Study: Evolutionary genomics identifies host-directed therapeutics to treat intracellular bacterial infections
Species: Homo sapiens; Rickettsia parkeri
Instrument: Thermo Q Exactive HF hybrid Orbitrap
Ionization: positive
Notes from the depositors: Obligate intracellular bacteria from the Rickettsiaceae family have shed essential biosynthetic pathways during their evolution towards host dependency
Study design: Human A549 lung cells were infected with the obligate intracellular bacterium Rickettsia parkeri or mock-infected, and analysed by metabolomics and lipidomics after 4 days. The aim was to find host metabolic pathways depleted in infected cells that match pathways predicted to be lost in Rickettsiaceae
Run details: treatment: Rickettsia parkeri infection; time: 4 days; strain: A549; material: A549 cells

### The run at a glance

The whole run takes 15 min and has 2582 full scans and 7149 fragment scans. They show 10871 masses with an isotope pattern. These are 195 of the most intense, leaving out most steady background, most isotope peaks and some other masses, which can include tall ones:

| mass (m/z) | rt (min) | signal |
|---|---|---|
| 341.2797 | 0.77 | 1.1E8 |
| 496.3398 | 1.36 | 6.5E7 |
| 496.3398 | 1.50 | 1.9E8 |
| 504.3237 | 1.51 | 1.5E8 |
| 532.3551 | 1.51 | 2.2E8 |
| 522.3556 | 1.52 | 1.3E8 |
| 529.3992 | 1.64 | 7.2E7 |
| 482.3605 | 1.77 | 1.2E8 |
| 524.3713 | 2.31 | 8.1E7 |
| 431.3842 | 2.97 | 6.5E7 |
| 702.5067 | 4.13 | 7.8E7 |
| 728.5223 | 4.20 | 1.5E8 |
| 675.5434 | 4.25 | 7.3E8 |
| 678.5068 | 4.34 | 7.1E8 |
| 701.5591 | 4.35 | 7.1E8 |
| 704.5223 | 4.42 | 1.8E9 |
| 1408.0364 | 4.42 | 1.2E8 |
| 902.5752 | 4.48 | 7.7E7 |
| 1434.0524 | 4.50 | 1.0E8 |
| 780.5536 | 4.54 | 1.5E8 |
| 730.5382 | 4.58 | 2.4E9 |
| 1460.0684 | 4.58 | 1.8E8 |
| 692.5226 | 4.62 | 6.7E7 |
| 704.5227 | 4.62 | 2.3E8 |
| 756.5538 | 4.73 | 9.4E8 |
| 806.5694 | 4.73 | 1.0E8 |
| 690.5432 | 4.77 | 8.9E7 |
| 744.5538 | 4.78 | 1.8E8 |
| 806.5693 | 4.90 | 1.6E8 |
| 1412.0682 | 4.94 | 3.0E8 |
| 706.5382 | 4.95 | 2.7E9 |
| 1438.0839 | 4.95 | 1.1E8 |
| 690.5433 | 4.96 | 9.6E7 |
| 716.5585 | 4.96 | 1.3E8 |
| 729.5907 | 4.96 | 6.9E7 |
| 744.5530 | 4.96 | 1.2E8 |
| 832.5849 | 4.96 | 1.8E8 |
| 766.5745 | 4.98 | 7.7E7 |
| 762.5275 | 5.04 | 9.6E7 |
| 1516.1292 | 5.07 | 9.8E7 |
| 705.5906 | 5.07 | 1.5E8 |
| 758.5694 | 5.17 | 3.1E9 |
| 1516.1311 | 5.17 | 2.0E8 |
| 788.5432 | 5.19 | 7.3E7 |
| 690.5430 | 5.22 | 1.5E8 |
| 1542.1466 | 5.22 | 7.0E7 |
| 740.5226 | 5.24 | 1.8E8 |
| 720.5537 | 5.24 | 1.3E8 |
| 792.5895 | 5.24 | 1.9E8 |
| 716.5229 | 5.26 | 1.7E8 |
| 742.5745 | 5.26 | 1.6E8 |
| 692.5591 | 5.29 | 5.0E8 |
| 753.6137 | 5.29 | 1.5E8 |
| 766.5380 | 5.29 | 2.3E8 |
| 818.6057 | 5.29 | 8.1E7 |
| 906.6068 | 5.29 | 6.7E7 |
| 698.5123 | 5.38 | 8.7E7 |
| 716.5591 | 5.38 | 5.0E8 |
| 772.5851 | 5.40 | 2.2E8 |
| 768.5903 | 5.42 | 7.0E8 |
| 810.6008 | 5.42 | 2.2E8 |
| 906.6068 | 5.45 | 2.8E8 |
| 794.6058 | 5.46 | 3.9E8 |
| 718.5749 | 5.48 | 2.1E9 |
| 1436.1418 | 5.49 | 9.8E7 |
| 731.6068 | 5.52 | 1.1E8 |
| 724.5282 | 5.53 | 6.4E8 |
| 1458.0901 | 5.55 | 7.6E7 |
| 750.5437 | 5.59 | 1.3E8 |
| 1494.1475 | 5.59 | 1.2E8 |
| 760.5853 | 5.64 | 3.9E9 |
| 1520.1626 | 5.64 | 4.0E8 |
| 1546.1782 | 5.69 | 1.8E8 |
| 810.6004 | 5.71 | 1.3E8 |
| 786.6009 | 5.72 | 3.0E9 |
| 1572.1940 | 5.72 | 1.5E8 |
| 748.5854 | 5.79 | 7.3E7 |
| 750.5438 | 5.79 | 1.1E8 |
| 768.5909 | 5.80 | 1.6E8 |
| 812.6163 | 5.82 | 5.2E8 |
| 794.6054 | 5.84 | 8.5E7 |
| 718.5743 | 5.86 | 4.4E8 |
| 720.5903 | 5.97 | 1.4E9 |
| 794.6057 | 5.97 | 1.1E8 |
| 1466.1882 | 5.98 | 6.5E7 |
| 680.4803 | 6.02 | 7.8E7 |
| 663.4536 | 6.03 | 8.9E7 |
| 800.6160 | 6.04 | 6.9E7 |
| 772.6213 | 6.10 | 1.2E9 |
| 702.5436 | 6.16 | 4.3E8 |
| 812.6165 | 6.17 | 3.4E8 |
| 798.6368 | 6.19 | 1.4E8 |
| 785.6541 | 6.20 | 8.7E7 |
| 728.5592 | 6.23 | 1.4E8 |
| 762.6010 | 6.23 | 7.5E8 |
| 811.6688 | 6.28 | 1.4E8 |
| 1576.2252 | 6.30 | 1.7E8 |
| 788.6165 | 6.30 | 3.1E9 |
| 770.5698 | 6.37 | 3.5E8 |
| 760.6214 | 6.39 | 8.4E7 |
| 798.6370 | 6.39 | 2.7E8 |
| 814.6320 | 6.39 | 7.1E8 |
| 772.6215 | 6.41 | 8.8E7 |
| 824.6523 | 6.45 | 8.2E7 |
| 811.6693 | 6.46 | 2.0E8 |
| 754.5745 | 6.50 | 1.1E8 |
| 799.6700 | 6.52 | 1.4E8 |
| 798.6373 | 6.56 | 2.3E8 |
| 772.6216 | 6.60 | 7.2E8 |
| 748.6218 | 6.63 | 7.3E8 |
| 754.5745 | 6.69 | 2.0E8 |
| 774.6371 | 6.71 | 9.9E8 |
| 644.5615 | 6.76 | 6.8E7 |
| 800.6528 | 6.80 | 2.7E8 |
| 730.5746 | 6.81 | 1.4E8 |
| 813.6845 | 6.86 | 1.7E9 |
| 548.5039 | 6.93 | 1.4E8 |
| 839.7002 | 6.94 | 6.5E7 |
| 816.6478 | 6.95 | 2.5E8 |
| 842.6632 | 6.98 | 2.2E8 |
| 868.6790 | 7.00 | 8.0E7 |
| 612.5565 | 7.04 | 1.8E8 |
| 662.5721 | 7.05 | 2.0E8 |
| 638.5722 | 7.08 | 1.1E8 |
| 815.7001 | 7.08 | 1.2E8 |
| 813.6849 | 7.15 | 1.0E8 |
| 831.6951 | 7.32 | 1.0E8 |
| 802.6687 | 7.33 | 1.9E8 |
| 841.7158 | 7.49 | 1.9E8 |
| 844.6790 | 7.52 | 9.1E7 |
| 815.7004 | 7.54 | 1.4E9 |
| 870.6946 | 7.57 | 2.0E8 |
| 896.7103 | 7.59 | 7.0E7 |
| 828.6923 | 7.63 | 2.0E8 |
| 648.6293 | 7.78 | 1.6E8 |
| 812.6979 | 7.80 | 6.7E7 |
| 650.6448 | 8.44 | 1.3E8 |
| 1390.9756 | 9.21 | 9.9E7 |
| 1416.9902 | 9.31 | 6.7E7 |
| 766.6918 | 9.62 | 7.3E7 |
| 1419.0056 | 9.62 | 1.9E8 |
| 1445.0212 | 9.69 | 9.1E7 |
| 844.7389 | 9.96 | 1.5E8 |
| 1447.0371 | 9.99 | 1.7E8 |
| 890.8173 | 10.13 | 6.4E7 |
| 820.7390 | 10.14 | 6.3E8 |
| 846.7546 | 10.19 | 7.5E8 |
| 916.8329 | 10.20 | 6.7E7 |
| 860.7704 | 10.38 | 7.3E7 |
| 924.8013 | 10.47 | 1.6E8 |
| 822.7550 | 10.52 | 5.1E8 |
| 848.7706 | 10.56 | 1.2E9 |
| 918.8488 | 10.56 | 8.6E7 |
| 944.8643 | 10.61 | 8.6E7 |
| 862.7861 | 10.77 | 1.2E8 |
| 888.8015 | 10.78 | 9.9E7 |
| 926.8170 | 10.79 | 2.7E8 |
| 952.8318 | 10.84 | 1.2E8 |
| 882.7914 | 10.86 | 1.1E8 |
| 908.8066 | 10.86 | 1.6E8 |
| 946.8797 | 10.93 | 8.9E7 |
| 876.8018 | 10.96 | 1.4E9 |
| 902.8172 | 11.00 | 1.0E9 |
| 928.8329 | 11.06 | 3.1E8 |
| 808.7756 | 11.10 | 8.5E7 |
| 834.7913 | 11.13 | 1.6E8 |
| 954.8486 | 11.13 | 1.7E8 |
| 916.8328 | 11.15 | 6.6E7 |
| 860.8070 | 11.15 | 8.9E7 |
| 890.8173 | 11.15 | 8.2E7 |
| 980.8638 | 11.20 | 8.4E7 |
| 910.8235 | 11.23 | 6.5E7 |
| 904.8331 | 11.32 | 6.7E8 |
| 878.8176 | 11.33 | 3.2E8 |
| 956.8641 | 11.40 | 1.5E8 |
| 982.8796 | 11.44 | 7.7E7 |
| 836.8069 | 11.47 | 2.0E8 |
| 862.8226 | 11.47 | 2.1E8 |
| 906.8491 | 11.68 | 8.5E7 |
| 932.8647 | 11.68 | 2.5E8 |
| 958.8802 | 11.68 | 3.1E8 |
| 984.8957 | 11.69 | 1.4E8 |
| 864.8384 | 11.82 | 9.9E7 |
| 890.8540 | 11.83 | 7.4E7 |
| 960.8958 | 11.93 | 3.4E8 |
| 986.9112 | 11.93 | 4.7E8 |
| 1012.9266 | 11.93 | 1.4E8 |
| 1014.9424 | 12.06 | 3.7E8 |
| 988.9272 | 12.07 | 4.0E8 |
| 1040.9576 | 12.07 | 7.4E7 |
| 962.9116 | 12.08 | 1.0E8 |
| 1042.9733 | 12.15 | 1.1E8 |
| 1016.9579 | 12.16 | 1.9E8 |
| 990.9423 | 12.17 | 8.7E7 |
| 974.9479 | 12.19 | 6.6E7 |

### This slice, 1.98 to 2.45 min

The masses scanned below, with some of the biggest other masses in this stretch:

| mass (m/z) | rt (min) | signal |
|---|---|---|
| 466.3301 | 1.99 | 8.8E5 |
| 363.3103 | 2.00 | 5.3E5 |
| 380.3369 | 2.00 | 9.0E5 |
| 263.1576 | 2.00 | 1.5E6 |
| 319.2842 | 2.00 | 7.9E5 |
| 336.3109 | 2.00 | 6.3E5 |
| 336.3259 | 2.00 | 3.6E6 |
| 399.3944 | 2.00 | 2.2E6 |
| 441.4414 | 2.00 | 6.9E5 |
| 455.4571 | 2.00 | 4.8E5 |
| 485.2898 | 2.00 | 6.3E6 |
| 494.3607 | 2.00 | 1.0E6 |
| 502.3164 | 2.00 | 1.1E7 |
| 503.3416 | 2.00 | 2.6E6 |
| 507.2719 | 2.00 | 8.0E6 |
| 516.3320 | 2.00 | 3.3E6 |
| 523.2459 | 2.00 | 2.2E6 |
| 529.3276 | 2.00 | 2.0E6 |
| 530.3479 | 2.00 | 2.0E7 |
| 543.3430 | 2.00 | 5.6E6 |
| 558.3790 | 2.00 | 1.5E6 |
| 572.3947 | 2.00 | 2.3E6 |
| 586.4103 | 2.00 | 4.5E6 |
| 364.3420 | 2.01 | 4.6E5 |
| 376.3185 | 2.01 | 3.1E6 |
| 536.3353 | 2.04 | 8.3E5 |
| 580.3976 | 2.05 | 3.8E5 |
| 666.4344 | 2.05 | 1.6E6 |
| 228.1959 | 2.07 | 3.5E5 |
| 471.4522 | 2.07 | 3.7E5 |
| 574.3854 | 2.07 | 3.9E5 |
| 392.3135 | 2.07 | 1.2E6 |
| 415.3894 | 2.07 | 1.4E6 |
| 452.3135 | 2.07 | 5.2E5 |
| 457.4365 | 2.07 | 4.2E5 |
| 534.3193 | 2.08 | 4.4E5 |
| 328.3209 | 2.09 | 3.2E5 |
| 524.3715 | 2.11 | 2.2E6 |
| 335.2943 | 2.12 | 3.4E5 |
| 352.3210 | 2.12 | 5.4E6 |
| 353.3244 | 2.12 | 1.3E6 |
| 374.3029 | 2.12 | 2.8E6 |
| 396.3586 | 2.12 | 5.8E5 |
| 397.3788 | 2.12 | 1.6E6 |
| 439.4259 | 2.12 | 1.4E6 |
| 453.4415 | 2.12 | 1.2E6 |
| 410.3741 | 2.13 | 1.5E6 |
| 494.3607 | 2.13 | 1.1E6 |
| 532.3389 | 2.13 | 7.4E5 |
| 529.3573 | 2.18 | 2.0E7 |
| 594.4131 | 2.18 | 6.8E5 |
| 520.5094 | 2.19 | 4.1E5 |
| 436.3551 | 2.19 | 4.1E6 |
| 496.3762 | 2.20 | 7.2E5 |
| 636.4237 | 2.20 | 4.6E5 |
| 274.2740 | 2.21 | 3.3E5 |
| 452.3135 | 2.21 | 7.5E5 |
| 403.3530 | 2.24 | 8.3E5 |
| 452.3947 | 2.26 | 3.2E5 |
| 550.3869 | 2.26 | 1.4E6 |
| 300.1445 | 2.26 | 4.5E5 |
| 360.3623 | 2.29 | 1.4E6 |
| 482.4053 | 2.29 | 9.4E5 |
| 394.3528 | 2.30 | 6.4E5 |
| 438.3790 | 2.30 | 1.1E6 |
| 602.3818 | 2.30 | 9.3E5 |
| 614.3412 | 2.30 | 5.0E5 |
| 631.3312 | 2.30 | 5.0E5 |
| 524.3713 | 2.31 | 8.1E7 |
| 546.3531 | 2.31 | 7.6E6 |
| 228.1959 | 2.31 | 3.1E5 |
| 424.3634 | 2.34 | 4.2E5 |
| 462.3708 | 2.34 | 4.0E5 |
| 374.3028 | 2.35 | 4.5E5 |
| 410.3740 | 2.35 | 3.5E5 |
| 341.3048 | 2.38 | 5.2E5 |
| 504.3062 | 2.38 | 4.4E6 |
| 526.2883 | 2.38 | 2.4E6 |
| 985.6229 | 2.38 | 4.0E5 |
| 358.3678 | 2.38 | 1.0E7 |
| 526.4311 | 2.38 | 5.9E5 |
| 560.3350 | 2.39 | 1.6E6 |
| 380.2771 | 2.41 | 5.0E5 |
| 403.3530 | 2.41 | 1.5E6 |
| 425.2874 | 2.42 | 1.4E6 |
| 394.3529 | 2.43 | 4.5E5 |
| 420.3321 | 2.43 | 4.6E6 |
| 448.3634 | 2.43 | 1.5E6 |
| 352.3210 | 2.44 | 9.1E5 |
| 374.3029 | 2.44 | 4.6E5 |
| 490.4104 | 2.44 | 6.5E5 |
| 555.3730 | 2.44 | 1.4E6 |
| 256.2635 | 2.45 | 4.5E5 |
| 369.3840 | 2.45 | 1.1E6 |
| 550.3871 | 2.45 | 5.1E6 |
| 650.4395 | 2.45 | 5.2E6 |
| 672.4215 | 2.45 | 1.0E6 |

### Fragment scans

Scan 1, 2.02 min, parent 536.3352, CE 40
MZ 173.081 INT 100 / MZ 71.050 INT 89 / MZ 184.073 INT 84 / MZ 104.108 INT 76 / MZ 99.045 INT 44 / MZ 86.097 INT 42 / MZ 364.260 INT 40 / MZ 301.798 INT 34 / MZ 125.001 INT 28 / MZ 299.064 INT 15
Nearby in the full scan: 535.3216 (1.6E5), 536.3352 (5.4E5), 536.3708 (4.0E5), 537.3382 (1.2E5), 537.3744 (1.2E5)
Ion formula C26H51NO8P+; adduct and structure open. Class: Glycerophospholipids.
Peak formulas, by exact mass: 71.050 C4H7O+; 86.097 C5H12N+; 99.045 C5H7O2+; 104.108 C5H14NO+; 125.001 C2H6O4P+; 173.081 C8H13O4+

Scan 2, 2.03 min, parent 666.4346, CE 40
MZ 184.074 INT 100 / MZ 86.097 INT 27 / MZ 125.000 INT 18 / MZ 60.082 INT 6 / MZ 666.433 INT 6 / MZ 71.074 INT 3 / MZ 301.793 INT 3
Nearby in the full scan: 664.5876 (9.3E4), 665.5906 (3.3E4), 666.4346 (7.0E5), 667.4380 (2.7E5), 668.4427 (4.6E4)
A weak lead: PC 25:1;O2, C33H64NO10P, [M+H]+.
Peak formulas, by exact mass: 60.082 C3H10N+; 86.097 C5H12N+; 125.000 C2H6O4P+; 184.074 C5H15NO4P+; 666.433 precursor

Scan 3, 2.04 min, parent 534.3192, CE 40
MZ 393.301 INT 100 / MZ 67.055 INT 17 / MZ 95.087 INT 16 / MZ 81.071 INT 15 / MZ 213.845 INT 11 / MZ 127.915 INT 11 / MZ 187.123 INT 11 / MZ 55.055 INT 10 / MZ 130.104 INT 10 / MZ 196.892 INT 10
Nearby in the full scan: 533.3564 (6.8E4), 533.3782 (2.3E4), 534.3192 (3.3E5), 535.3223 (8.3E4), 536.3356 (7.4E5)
Ion formula C26H49NO8P+; adduct and structure open.

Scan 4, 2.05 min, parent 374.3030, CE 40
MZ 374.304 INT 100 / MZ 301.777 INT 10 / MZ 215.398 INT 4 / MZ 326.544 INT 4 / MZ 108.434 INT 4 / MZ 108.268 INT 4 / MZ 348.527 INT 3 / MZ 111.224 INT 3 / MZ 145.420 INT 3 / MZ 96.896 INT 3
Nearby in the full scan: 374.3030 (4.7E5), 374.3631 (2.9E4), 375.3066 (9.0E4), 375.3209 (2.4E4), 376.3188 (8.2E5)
Ion formula C22H41NNaO2+; adduct and structure open. Another ion of the same compound would help confirm this.

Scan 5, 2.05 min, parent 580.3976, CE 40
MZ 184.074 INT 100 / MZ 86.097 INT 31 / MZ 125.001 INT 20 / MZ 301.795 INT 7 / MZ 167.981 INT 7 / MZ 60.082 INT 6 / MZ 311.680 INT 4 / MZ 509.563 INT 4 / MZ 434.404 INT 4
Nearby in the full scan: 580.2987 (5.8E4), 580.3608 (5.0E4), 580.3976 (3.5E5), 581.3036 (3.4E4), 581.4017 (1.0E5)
Ion formula C29H59NO8P+; adduct and structure open. Class: Glycerophospholipids.
Peak formulas, by exact mass: 60.082 C3H10N+; 86.097 C5H12N+; 125.001 C2H6O4P+; 184.074 C5H15NO4P+

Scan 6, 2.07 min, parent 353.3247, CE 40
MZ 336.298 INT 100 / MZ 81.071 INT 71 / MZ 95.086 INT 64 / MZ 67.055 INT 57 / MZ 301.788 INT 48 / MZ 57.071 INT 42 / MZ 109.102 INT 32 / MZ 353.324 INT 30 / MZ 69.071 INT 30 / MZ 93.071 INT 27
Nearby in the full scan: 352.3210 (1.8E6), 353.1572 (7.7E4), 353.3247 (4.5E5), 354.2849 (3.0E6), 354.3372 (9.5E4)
Ion formula C22H42NO2+; adduct and structure open. The selected precursor is its M+1 isotope peak.

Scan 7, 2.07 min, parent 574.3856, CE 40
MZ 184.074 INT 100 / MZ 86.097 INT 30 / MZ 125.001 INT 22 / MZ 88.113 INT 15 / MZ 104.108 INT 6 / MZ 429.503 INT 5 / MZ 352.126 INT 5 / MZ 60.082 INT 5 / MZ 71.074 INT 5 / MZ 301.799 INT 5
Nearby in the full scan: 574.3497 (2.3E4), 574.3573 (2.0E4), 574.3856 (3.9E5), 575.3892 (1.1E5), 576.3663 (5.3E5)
Level 3: LPC 22:3 | C30H56NO7P | [M+H]+.
Peak formulas, by exact mass: 60.082 C3H10N+; 86.097 C5H12N+; 88.113 C5H14N+; 104.108 C5H14NO+; 125.001 C2H6O4P+; 184.074 C5H15NO4P+

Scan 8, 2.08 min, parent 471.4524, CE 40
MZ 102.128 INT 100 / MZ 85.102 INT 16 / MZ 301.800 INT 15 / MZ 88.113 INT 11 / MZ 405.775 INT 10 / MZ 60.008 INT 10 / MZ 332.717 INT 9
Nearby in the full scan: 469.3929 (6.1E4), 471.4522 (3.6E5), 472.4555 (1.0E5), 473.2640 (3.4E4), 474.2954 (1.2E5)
Candidate ion formulas, none certain: C28H59N2O3+ 0.56. Top candidate: [M+H]+ of C28H58N2O3. Under C28H59N2O3+: peaks explained: 102.128 C6H16N+, 88.113 C5H14N+, 85.102 C6H13+, 60.008 CH2NO2+.

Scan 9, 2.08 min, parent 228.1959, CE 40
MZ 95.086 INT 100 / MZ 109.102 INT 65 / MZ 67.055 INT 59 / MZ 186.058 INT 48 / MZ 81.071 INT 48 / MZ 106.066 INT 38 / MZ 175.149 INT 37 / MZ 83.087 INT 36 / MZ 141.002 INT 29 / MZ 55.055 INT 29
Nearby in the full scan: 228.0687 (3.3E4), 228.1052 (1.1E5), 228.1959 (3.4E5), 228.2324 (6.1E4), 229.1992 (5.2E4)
Ion formula C13H26NO2+; adduct and structure open.
Peak formulas, by exact mass: 55.055 C4H7+ (loss of C9H19NO2); 67.055 C5H7+ (loss of C8H19NO2); 81.071 C6H9+ (loss of C7H17NO2); 83.087 C6H11+ (loss of C7H15NO2); 95.086 C7H11+ (loss of C6H15NO2); 106.066 C7H8N+; 109.102 C8H13+ (loss of C5H13NO2); 175.149 C13H19+ (loss of 2 H2O + NH3)

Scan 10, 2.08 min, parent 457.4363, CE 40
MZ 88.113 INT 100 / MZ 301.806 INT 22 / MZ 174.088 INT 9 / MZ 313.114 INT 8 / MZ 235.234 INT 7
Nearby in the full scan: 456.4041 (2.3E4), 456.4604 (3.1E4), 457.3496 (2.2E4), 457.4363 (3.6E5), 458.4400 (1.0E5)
Candidate ion formulas, none certain: C27H57N2O3+ 0.44. By mass alone: 174.088 C6H12N3O3+, 88.113 C5H14N+.

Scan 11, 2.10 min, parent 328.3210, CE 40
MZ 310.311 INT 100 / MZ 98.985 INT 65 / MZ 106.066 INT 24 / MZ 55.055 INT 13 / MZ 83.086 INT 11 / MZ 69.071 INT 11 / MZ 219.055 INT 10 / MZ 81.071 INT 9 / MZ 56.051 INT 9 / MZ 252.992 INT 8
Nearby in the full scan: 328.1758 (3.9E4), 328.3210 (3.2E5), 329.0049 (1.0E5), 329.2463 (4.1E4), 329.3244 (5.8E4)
Ion formula C20H42NO2+; adduct and structure open.

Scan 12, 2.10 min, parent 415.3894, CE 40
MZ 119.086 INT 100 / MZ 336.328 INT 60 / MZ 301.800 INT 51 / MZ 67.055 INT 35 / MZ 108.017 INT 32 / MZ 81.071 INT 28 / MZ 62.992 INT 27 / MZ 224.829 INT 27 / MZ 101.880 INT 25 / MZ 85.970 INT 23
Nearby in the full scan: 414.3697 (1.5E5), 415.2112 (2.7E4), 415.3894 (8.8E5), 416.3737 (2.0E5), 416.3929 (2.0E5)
Ion formula probably C24H51N2O3+. Another ion of the same compound would help confirm this.
Peak formulas, by exact mass: 67.055 C5H7+; 81.071 C6H9+; 119.086 C9H11+; 336.328 C22H42NO+

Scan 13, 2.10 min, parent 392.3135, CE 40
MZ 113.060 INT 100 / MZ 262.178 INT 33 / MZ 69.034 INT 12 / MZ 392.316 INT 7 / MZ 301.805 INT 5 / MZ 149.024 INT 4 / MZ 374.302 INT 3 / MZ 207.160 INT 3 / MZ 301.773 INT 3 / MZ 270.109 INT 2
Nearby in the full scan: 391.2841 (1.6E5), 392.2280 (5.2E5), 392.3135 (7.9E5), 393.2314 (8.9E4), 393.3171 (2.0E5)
By mass alone: 113.060 C6H9O2+, 69.034 C4H5O+.

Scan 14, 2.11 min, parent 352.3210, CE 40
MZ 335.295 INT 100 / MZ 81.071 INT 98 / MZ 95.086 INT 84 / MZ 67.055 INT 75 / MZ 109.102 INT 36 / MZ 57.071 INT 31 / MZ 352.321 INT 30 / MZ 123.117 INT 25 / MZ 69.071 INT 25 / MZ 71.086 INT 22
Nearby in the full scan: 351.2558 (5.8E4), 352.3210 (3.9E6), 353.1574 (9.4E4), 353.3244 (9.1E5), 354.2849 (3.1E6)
Ion formula C22H42NO2+; adduct and structure open. Class: Fatty Acyls.
Peak formulas, by exact mass: 57.071 C4H9+; 67.055 C5H7+; 69.071 C5H9+; 71.086 C5H11+; 81.071 C6H9+; 95.086 C7H11+; 109.102 C8H13+; 123.117 C9H15+; 352.321 precursor

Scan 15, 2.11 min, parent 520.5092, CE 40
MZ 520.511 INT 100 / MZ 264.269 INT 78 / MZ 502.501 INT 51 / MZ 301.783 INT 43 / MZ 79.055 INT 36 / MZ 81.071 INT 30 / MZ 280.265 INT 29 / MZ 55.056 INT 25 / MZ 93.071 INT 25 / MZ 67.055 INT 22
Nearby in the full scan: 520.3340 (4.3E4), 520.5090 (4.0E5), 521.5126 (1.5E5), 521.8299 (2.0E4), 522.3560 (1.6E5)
ceramide; Cer 18:1;O2/16:0; C34H67NO3; [M+H-H2O]+. Double-bond positions are not determined.
Peak formulas, by exact mass: 55.056 C4H7+; 67.055 C5H7+; 79.055 C6H7+; 81.071 C6H9+; 93.071 C7H9+; 280.265 C18H34NO+; 502.501 C34H64NO+ (loss of H2O); 520.511 precursor

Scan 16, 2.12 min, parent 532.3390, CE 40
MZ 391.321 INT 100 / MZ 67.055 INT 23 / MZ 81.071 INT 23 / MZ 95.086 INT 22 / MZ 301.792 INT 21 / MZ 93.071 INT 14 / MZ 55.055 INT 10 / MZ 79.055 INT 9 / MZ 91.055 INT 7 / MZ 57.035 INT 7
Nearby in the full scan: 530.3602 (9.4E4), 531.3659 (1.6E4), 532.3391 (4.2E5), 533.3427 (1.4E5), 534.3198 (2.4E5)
LPE 22:3, C27H50NO7P, [M+H]+; lysophosphatidylethanolamine by its class-specific fragments. Double-bond position and branching are not determined.
Peak formulas, by exact mass: 55.055 C4H7+; 57.035 C3H5O+; 67.055 C5H7+; 79.055 C6H7+; 81.071 C6H9+; 91.055 C7H7+; 93.071 C7H9+; 95.086 C7H11+

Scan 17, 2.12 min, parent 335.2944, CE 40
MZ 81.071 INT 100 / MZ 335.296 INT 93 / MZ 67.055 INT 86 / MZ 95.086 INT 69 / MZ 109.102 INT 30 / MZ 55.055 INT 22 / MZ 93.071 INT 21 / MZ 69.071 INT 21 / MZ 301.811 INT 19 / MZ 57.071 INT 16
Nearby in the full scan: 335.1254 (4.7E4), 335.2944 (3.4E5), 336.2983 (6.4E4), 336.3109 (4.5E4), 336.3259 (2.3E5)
Comes out with scan 14, and together they fit one molecule, C22H41NO2, as [M+H]+ there and [M+H-NH3]+ here. That would make the ion C22H39O2+.
Peak formulas, by exact mass: 55.055 C4H7+; 57.071 C4H9+; 67.055 C5H7+; 69.071 C5H9+; 81.071 C6H9+; 93.071 C7H9+; 95.086 C7H11+; 109.102 C8H13+; 335.296 precursor

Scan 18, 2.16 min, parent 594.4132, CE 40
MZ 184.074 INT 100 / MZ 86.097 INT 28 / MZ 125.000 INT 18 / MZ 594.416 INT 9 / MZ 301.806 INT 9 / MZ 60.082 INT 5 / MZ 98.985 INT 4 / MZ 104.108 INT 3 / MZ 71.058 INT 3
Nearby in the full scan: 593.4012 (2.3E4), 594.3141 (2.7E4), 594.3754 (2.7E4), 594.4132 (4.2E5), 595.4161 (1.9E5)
C30H61NO8P+; most likely C30H60NO8P as [M+H]+. No structure assigned. Class: Glycerophospholipids.
Peak formulas, by exact mass: 60.082 C3H10N+; 86.097 C5H12N+; 125.000 C2H6O4P+; 184.074 C5H15NO4P+; 594.416 precursor

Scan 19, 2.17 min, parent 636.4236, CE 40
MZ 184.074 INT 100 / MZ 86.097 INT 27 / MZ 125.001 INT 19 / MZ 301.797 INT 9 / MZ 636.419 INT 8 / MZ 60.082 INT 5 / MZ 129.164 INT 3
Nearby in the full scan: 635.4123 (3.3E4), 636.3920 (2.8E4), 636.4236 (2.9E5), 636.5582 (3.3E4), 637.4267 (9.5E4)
Ion formula C32H63NO9P+; adduct and structure open. Class: Glycerophospholipids.
Peak formulas, by exact mass: 60.082 C3H10N+; 86.097 C5H12N+; 125.001 C2H6O4P+; 184.074 C5H15NO4P+

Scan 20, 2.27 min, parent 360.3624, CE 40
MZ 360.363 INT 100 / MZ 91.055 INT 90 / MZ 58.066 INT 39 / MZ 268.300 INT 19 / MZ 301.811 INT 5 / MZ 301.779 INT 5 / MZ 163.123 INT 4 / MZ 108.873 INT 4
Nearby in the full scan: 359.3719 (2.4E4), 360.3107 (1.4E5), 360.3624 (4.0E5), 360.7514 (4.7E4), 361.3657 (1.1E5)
Cetalkonium, CCCCCCCCCCCCCCCC[N+](C)(C)Cc1ccccc1 or a close isomer (C25H46N, [M]+). Class: Benzene and substituted derivatives.
Peak formulas, by exact mass: 58.066 C3H8N+; 91.055 C7H7+; 360.363 precursor

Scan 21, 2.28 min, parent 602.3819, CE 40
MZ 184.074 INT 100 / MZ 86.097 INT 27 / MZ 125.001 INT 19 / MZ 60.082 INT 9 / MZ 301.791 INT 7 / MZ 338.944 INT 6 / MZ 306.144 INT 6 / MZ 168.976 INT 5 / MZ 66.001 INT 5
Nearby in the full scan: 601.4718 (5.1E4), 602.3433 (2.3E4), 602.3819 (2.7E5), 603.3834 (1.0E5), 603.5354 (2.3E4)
Ion formula probably C31H57NO8P+.
Peak formulas, by exact mass: 60.082 C3H10N+; 86.097 C5H12N+; 125.001 C2H6O4P+; 184.074 C5H15NO4P+

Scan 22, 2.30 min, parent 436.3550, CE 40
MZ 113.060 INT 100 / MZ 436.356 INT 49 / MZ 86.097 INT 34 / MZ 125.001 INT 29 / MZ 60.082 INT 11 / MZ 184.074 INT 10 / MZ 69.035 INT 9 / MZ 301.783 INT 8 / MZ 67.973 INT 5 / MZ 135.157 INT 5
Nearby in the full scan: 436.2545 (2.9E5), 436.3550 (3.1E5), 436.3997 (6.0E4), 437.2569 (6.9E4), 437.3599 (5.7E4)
Ion formula C23H51NO4P+; adduct and structure open. The spectrum may be mixed.

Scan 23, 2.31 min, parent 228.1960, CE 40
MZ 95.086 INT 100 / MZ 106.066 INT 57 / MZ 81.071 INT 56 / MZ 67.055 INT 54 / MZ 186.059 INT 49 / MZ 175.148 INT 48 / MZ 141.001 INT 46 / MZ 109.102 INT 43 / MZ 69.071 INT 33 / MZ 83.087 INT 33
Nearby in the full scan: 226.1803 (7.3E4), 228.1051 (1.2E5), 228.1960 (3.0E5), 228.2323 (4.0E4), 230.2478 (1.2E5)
C13H26NO2+; most likely C13H25NO2 as [M+H]+. No structure assigned.
Peak formulas, by exact mass: 67.055 C5H7+ (loss of C8H19NO2); 69.071 C5H9+ (loss of C8H17NO2); 81.071 C6H9+ (loss of C7H17NO2); 83.087 C6H11+ (loss of C7H15NO2); 95.086 C7H11+ (loss of C6H15NO2); 106.066 C7H8N+; 109.102 C8H13+ (loss of C5H13NO2); 175.148 C13H19+ (loss of 2 H2O + NH3)

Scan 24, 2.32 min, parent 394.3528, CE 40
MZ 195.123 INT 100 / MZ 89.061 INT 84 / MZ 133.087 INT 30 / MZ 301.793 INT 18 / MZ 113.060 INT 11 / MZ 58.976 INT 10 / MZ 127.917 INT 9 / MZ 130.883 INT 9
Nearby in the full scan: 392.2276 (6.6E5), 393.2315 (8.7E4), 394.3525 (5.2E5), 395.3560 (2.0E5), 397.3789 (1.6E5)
C21H48NO5+; most likely C21H44O5 as [M+NH4]+. No structure assigned. Class: Organooxygen compounds.
Candidates for C21H44O5 [M+NH4]+, with the chance of each: 2-[2-[2-(2-tridecoxyethoxy)ethoxy]ethoxy]ethanol, CCCCCCCCCCCCCOCCOCCOCCOCCO 0.13; 2-[2-[2-(2-tridecan-7-yloxyethoxy)ethoxy]ethoxy]ethanol, CCCCCCC(CCCCCC)OCCOCCOCCOCCO 0.06; CCCCCCCCCCCC(C)OCCOCCOCCOCCO (in silico) 0.04; none of these 0.77
Peak formulas, by exact mass: 113.060 C6H9O2+; 195.123 C8H19O5+ (loss of C13H29N)

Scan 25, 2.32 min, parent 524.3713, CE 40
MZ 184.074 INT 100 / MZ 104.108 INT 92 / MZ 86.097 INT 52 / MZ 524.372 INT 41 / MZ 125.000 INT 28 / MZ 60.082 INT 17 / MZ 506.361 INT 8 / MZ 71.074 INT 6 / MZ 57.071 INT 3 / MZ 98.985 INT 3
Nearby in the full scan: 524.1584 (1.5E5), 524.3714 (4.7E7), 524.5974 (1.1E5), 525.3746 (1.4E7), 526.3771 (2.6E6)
Fragments are those of a lysophosphatidylcholine. Mass fits LPC 18:0, C26H54NO7P, as [M+H]+. The spectrum gives chain length, not branching or attachment site.
Peak formulas, by exact mass: 60.082 C3H10N+; 86.097 C5H12N+; 104.108 C5H14NO+; 125.000 C2H6O4P+; 184.074 C5H15NO4P+; 524.372 precursor

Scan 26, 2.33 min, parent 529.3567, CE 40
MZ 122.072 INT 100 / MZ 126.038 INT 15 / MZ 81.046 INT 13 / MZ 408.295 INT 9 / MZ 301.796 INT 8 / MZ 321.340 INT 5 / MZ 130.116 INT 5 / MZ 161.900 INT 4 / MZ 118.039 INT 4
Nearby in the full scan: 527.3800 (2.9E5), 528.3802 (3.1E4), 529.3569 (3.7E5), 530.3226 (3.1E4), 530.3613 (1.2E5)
C30H49N4O2S+; most likely C30H49N4O2S as [M]+. No structure assigned. Class: Diazines.
Candidates for C30H49N4O2S [M]+, with the chance of each: CCCCCCCCC=CCCCCCCCC(=O)OCCc1sc[n+](Cc2cnc(C)nc2N)c1C (in silico) 0.14; none of these 0.86
Peak formulas, by exact mass: 81.046 C4H5N2+; 122.072 C6H8N3+; 126.038 C6H8NS+; 408.295 C24H42NO2S+ (loss of C6H7N3)

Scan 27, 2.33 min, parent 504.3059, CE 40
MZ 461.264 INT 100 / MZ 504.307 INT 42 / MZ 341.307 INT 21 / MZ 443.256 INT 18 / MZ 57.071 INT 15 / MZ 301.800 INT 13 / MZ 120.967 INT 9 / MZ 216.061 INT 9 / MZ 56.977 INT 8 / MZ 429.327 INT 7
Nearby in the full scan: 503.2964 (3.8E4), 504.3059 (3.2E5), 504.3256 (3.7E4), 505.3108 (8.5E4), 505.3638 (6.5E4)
Ion formula C23H48NNaO7P+; adduct and structure open. This scan alone may not settle the call.

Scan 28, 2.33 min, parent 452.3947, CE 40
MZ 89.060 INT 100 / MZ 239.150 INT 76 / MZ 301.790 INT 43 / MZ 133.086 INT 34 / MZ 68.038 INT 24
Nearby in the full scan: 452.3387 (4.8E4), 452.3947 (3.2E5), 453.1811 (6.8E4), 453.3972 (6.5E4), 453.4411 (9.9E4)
Tentatively CCCCCCCCCCCCCCOCCOCCOCCOCCOCCO or a related isomer (C24H50O6, [M+NH4]+). Class: Organooxygen compounds.
Peak formulas, by exact mass: 239.150 C10H23O6+

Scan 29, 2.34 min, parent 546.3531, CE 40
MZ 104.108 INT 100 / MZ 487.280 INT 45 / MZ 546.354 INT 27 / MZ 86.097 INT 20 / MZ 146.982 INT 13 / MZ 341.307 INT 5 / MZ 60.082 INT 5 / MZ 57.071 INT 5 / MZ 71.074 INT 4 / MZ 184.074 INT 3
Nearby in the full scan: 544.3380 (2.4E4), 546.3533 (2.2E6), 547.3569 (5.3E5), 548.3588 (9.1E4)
Comes out with scan 25, and together they fit one molecule, C26H54NO7P, as [M+H]+ there and [M+Na]+ here. The ion is then C26H54NNaO7P+.
Peak formulas, by exact mass: 57.071 C4H9+; 60.082 C3H10N+; 86.097 C5H12N+; 104.108 C5H14NO+; 146.982 C2H5NaO4P+; 341.307 C21H41O3+; 546.354 precursor

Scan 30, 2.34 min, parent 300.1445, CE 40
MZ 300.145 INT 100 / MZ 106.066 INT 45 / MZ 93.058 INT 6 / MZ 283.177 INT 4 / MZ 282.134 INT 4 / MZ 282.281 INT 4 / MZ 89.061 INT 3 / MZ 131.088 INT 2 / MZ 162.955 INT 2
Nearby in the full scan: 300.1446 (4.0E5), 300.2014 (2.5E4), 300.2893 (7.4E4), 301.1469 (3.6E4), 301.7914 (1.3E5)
Candidate ion formulas, none certain: C14H22NO6+ 0.90. Top candidate: [M+H]+ of C14H21NO6. Under C14H22NO6+: fragment formulas: 282.134 C14H20NO5+, 106.066 C7H8N+, 89.061 C4H9O2+.

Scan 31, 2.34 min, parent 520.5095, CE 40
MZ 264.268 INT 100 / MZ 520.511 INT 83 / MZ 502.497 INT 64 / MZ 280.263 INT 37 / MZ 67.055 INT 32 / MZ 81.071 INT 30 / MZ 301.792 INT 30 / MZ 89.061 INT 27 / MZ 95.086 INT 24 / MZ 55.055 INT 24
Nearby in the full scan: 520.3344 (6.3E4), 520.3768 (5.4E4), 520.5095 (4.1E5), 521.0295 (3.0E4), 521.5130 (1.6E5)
Ion formula C34H66NO2+; adduct and structure open. This scan alone may not settle the call.

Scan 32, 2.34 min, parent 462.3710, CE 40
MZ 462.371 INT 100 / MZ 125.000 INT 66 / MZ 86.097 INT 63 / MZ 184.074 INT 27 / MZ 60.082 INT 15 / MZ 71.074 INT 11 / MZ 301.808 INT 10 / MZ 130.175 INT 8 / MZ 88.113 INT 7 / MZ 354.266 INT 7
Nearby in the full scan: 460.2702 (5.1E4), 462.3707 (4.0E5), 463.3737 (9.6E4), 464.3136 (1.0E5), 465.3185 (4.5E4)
Ion formula C25H53NO4P+; adduct and structure open.
Peak formulas, by exact mass: 60.082 C3H10N+; 86.097 C5H12N+; 88.113 C5H14N+; 125.000 C2H6O4P+; 184.074 C5H15NO4P+; 462.371 precursor

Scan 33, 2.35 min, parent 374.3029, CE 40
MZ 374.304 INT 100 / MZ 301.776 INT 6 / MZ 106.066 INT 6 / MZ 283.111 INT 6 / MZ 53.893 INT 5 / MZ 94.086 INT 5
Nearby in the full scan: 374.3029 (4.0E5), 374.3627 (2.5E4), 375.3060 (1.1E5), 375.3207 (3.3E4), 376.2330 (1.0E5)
Ion formula C22H41NNaO2+; adduct and structure open. Another ion of the same compound would help confirm this.

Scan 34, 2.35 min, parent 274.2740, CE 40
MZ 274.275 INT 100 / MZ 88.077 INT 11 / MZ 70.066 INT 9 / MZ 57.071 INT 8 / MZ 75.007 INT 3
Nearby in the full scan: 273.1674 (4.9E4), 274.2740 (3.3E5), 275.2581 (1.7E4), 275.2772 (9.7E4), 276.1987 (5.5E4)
Tentatively Lauryldiethanolamine, CCCCCCCCCCCCN(CCO)CCO or a related isomer (C16H35NO2, [M+H]+).
Candidates, with the chance of each: Lauryldiethanolamine, CCCCCCCCCCCCN(CCO)CCO as [M+H]+ 0.48; Palmitic acid, CCCCCCCCCCCCCCCC(=O)O as [M+NH4]+ 0.19; none of these 0.33
Peak formulas, by exact mass: 57.071 C4H9+; 70.066 C4H8N+; 88.077 C4H10NO+ (loss of C12H26O); 274.275 precursor

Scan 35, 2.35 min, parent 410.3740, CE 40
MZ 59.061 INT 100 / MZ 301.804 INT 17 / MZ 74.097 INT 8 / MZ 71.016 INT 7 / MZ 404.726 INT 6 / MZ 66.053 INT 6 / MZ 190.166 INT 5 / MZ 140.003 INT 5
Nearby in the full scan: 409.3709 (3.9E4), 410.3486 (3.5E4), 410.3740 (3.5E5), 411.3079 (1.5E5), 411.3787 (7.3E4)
Candidate ion formulas, none certain: C24H48N3O2+ 0.15. By mass alone: 59.061 C2H7N2+.

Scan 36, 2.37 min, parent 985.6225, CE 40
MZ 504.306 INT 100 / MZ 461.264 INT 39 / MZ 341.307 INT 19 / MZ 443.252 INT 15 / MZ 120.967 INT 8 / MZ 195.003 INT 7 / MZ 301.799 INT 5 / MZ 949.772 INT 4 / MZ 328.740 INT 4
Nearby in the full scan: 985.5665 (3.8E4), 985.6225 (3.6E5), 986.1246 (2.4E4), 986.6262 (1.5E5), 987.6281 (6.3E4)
Elutes with scan 27, and the two masses fit one molecule, C23H48NO7P, as [M+Na]+ there and [2M+Na]+ here. So this ion is probably C46H96N2NaO14P2+.

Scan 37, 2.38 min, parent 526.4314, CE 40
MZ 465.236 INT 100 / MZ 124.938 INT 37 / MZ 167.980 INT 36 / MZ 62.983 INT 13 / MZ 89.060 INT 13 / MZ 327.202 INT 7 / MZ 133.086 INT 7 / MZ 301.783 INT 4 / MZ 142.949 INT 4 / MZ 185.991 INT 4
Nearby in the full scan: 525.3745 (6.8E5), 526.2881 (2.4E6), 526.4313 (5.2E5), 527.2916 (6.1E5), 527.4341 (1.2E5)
Ion formula C27H60NO8+; adduct and structure open. This scan alone may not settle the call. Much of the strong signal is not assigned to this ion. The spectrum may be mixed.

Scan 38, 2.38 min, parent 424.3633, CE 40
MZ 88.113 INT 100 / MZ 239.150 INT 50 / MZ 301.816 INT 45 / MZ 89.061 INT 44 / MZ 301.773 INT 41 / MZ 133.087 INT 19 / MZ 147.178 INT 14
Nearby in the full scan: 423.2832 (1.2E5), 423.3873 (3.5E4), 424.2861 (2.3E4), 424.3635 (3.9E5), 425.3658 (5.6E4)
Ion formula probably C22H50NO6+. Class: Organooxygen compounds.
Peak formulas, by exact mass: 239.150 C10H23O6+ (loss of C12H27N)

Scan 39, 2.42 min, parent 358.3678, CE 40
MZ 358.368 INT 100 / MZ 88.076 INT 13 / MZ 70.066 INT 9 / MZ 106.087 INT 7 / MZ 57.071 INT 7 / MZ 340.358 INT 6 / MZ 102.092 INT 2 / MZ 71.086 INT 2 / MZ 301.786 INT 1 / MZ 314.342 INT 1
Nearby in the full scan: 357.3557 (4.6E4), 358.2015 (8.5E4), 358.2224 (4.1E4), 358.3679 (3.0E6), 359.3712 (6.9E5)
Ion formula C22H48NO2+; adduct and structure open.
Peak formulas, by exact mass: 57.071 C4H9+; 71.086 C5H11+; 358.368 precursor

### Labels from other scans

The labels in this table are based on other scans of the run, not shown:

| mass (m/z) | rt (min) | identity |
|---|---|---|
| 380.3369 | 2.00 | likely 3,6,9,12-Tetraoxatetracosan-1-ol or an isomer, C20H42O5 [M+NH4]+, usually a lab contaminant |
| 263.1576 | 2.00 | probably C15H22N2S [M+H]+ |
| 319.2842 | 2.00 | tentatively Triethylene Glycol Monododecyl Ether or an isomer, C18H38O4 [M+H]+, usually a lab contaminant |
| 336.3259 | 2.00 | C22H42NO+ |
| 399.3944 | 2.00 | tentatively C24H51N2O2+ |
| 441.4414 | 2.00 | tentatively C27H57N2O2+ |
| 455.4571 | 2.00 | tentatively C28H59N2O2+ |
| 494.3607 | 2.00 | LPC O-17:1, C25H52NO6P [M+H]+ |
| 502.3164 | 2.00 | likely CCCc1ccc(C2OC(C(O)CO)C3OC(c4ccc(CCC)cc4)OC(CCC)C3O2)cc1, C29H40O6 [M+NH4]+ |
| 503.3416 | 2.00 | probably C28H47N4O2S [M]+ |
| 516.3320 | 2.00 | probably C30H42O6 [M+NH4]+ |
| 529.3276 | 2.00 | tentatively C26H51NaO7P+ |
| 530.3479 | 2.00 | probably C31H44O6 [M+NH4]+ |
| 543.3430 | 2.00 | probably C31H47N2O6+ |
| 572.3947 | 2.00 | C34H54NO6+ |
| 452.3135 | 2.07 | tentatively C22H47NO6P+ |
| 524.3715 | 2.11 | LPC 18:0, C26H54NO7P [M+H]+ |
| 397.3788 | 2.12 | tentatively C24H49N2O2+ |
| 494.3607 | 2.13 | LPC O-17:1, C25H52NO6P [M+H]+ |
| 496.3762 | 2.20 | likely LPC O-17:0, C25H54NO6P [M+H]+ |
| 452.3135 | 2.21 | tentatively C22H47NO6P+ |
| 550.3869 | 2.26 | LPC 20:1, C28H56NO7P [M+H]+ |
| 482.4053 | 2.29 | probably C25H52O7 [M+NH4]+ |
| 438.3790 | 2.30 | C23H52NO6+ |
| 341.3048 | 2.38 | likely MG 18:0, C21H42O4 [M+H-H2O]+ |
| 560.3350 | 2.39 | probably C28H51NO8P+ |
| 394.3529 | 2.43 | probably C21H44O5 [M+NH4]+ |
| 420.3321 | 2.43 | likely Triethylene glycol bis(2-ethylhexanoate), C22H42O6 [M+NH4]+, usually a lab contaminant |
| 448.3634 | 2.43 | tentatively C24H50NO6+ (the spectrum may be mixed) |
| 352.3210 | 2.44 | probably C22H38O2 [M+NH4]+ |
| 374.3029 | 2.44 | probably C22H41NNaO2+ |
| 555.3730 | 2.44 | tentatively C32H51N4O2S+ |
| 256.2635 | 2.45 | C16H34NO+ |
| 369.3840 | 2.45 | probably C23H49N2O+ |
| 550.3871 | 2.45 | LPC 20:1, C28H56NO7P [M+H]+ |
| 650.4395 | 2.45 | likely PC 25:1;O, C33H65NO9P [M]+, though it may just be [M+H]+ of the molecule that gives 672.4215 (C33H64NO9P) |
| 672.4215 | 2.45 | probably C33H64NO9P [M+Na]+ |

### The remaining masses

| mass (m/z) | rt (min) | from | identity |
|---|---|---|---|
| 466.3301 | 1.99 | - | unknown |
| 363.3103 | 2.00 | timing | probably [M+H]+ of the molecule that gives 380.3369 (likely 3,6,9,12-Tetraoxatetracosan-1-ol or an isomer), usually a lab contaminant |
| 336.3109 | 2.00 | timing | probably [M+NH4]+ of the molecule that gives 319.2842 (tentatively Triethylene Glycol Monododecyl Ether or an isomer), usually a lab contaminant |
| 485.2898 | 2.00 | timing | probably [M+H]+ of the molecule that gives 502.3164 (C29H40O6) |
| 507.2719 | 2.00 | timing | probably [M+Na]+ of the molecule that gives 502.3164 (C29H40O6) |
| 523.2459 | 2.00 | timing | probably [M+K]+ of the molecule that gives 502.3164 (C29H40O6) |
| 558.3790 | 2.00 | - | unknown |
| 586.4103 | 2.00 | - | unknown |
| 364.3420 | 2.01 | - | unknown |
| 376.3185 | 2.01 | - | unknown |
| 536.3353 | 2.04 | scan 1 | C26H51NO8P+ |
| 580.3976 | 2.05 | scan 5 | C29H59NO8P+ |
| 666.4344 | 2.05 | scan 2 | tentatively PC 25:1;O2, C33H64NO10P [M+H]+ |
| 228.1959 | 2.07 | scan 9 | C13H26NO2+ |
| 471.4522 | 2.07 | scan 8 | unknown |
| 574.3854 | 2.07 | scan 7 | LPC 22:3, C30H56NO7P [M+H]+ |
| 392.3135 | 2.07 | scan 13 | unknown |
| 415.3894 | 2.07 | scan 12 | tentatively C24H51N2O3+ |
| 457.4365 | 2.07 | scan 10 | unknown |
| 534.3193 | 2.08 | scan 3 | probably C26H49NO8P+ |
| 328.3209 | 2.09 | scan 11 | probably C20H42NO2+ |
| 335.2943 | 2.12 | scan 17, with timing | probably [M+H-NH3]+ of the molecule that gives 352.3210 (C22H41NO2) |
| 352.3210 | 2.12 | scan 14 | C22H42NO2+, which with 374.3029 and 335.2943 fits [M+H]+ of C22H41NO2 |
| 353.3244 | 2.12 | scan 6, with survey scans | probably an isotope peak of 352.3210 |
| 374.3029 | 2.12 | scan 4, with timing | probably [M+Na]+ of the molecule that gives 352.3210 (C22H41NO2) |
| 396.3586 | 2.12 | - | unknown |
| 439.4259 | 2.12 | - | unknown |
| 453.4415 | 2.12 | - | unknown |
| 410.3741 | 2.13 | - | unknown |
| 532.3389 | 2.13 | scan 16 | LPE 22:3, C27H50NO7P [M+H]+ |
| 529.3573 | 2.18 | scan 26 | probably C30H49N4O2S [M]+ |
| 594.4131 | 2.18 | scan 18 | probably C30H60NO8P [M+H]+ |
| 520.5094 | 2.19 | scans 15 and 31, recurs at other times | Cer 18:1;O2/16:0, C34H67NO3 [M+H-H2O]+ (perhaps background, or a peak's tail) |
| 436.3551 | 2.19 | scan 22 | probably C23H51NO4P+ (the spectrum may be mixed) |
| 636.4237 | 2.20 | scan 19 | C32H63NO9P+ |
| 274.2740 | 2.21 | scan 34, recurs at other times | tentatively Lauryldiethanolamine or an isomer, C16H35NO2 [M+H]+, usually a lab contaminant (perhaps background, or a peak's tail) |
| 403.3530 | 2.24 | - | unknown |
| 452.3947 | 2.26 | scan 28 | tentatively CCCCCCCCCCCCCCOCCOCCOCCOCCOCCO or an isomer, C24H50O6 [M+NH4]+, usually a lab contaminant |
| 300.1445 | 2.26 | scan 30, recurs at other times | unknown (perhaps background, or a peak's tail) |
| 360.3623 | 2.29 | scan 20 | Cetalkonium or an isomer, C25H46N [M]+, usually a lab contaminant |
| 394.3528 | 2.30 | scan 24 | probably C21H44O5 [M+NH4]+ |
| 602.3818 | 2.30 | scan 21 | tentatively C31H57NO8P+ |
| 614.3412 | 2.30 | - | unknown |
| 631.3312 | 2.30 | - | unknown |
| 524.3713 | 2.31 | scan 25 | LPC 18:0, C26H54NO7P [M+H]+ |
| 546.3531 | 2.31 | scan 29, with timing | probably [M+Na]+ of the molecule that gives 524.3713 (LPC 18:0) |
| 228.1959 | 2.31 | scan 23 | probably C13H25NO2 [M+H]+ |
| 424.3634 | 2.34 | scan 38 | tentatively C22H50NO6+ |
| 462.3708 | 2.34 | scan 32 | C25H53NO4P+ |
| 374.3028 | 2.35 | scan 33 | probably C22H41NNaO2+ |
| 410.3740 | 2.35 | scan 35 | unknown |
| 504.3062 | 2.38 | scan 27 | probably C23H48NNaO7P+, which with 526.2883 and 985.6229 fits [M+Na]+ of C23H48NO7P |
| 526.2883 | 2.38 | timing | probably [M+2Na-H]+ of the molecule that gives 504.3062 (C23H48NO7P) |
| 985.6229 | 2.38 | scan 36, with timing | probably [2M+Na]+ of the molecule that gives 504.3062 (C23H48NO7P) |
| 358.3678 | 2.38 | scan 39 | C22H48NO2+ |
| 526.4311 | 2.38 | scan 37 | probably C27H60NO8+ (the spectrum may be mixed) |
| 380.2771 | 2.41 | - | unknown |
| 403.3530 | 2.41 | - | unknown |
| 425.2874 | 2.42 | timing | probably [M+Na]+ of the molecule that gives 420.3321 (likely Triethylene glycol bis(2-ethylhexanoate)), usually a lab contaminant |
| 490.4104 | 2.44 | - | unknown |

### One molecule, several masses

- At 2.00 min, 2 masses probably come from one molecule, likely 3,6,9,12-Tetraoxatetracosan-1-ol or an isomer (C20H42O5), usually a lab contaminant: 380.3369 [M+NH4]+ and 363.3103 [M+H]+.
- At 2.00 min, 4 masses probably come from one molecule, likely CCCc1ccc(C2OC(C(O)CO)C3OC(c4ccc(CCC)cc4)OC(CCC)C3O2)cc1 (C29H40O6): 502.3164 [M+NH4]+, 485.2898 [M+H]+, 507.2719 [M+Na]+ and 523.2459 [M+K]+.
- At 2.00 min, 2 masses probably come from one molecule, tentatively Triethylene Glycol Monododecyl Ether or an isomer (C18H38O4), usually a lab contaminant: 319.2842 [M+H]+ and 336.3109 [M+NH4]+.
- At 2.12 min, 3 masses probably come from one molecule, C22H41NO2: 352.3210 [M+H]+, 374.3029 [M+Na]+ and 335.2943 [M+H-NH3]+.
- At 2.31 min, 2 masses probably come from one molecule, LPC 18:0 (C26H54NO7P): 524.3713 [M+H]+ and 546.3531 [M+Na]+.
- At 2.38 min, 3 masses probably come from one molecule, C23H48NO7P: 504.3062 [M+Na]+, 526.2883 [M+2Na-H]+ and 985.6229 [2M+Na]+.
- At 2.43 min, 2 masses probably come from one molecule, likely Triethylene glycol bis(2-ethylhexanoate) (C22H42O6), usually a lab contaminant: 420.3321 [M+NH4]+ and 425.2874 [M+Na]+.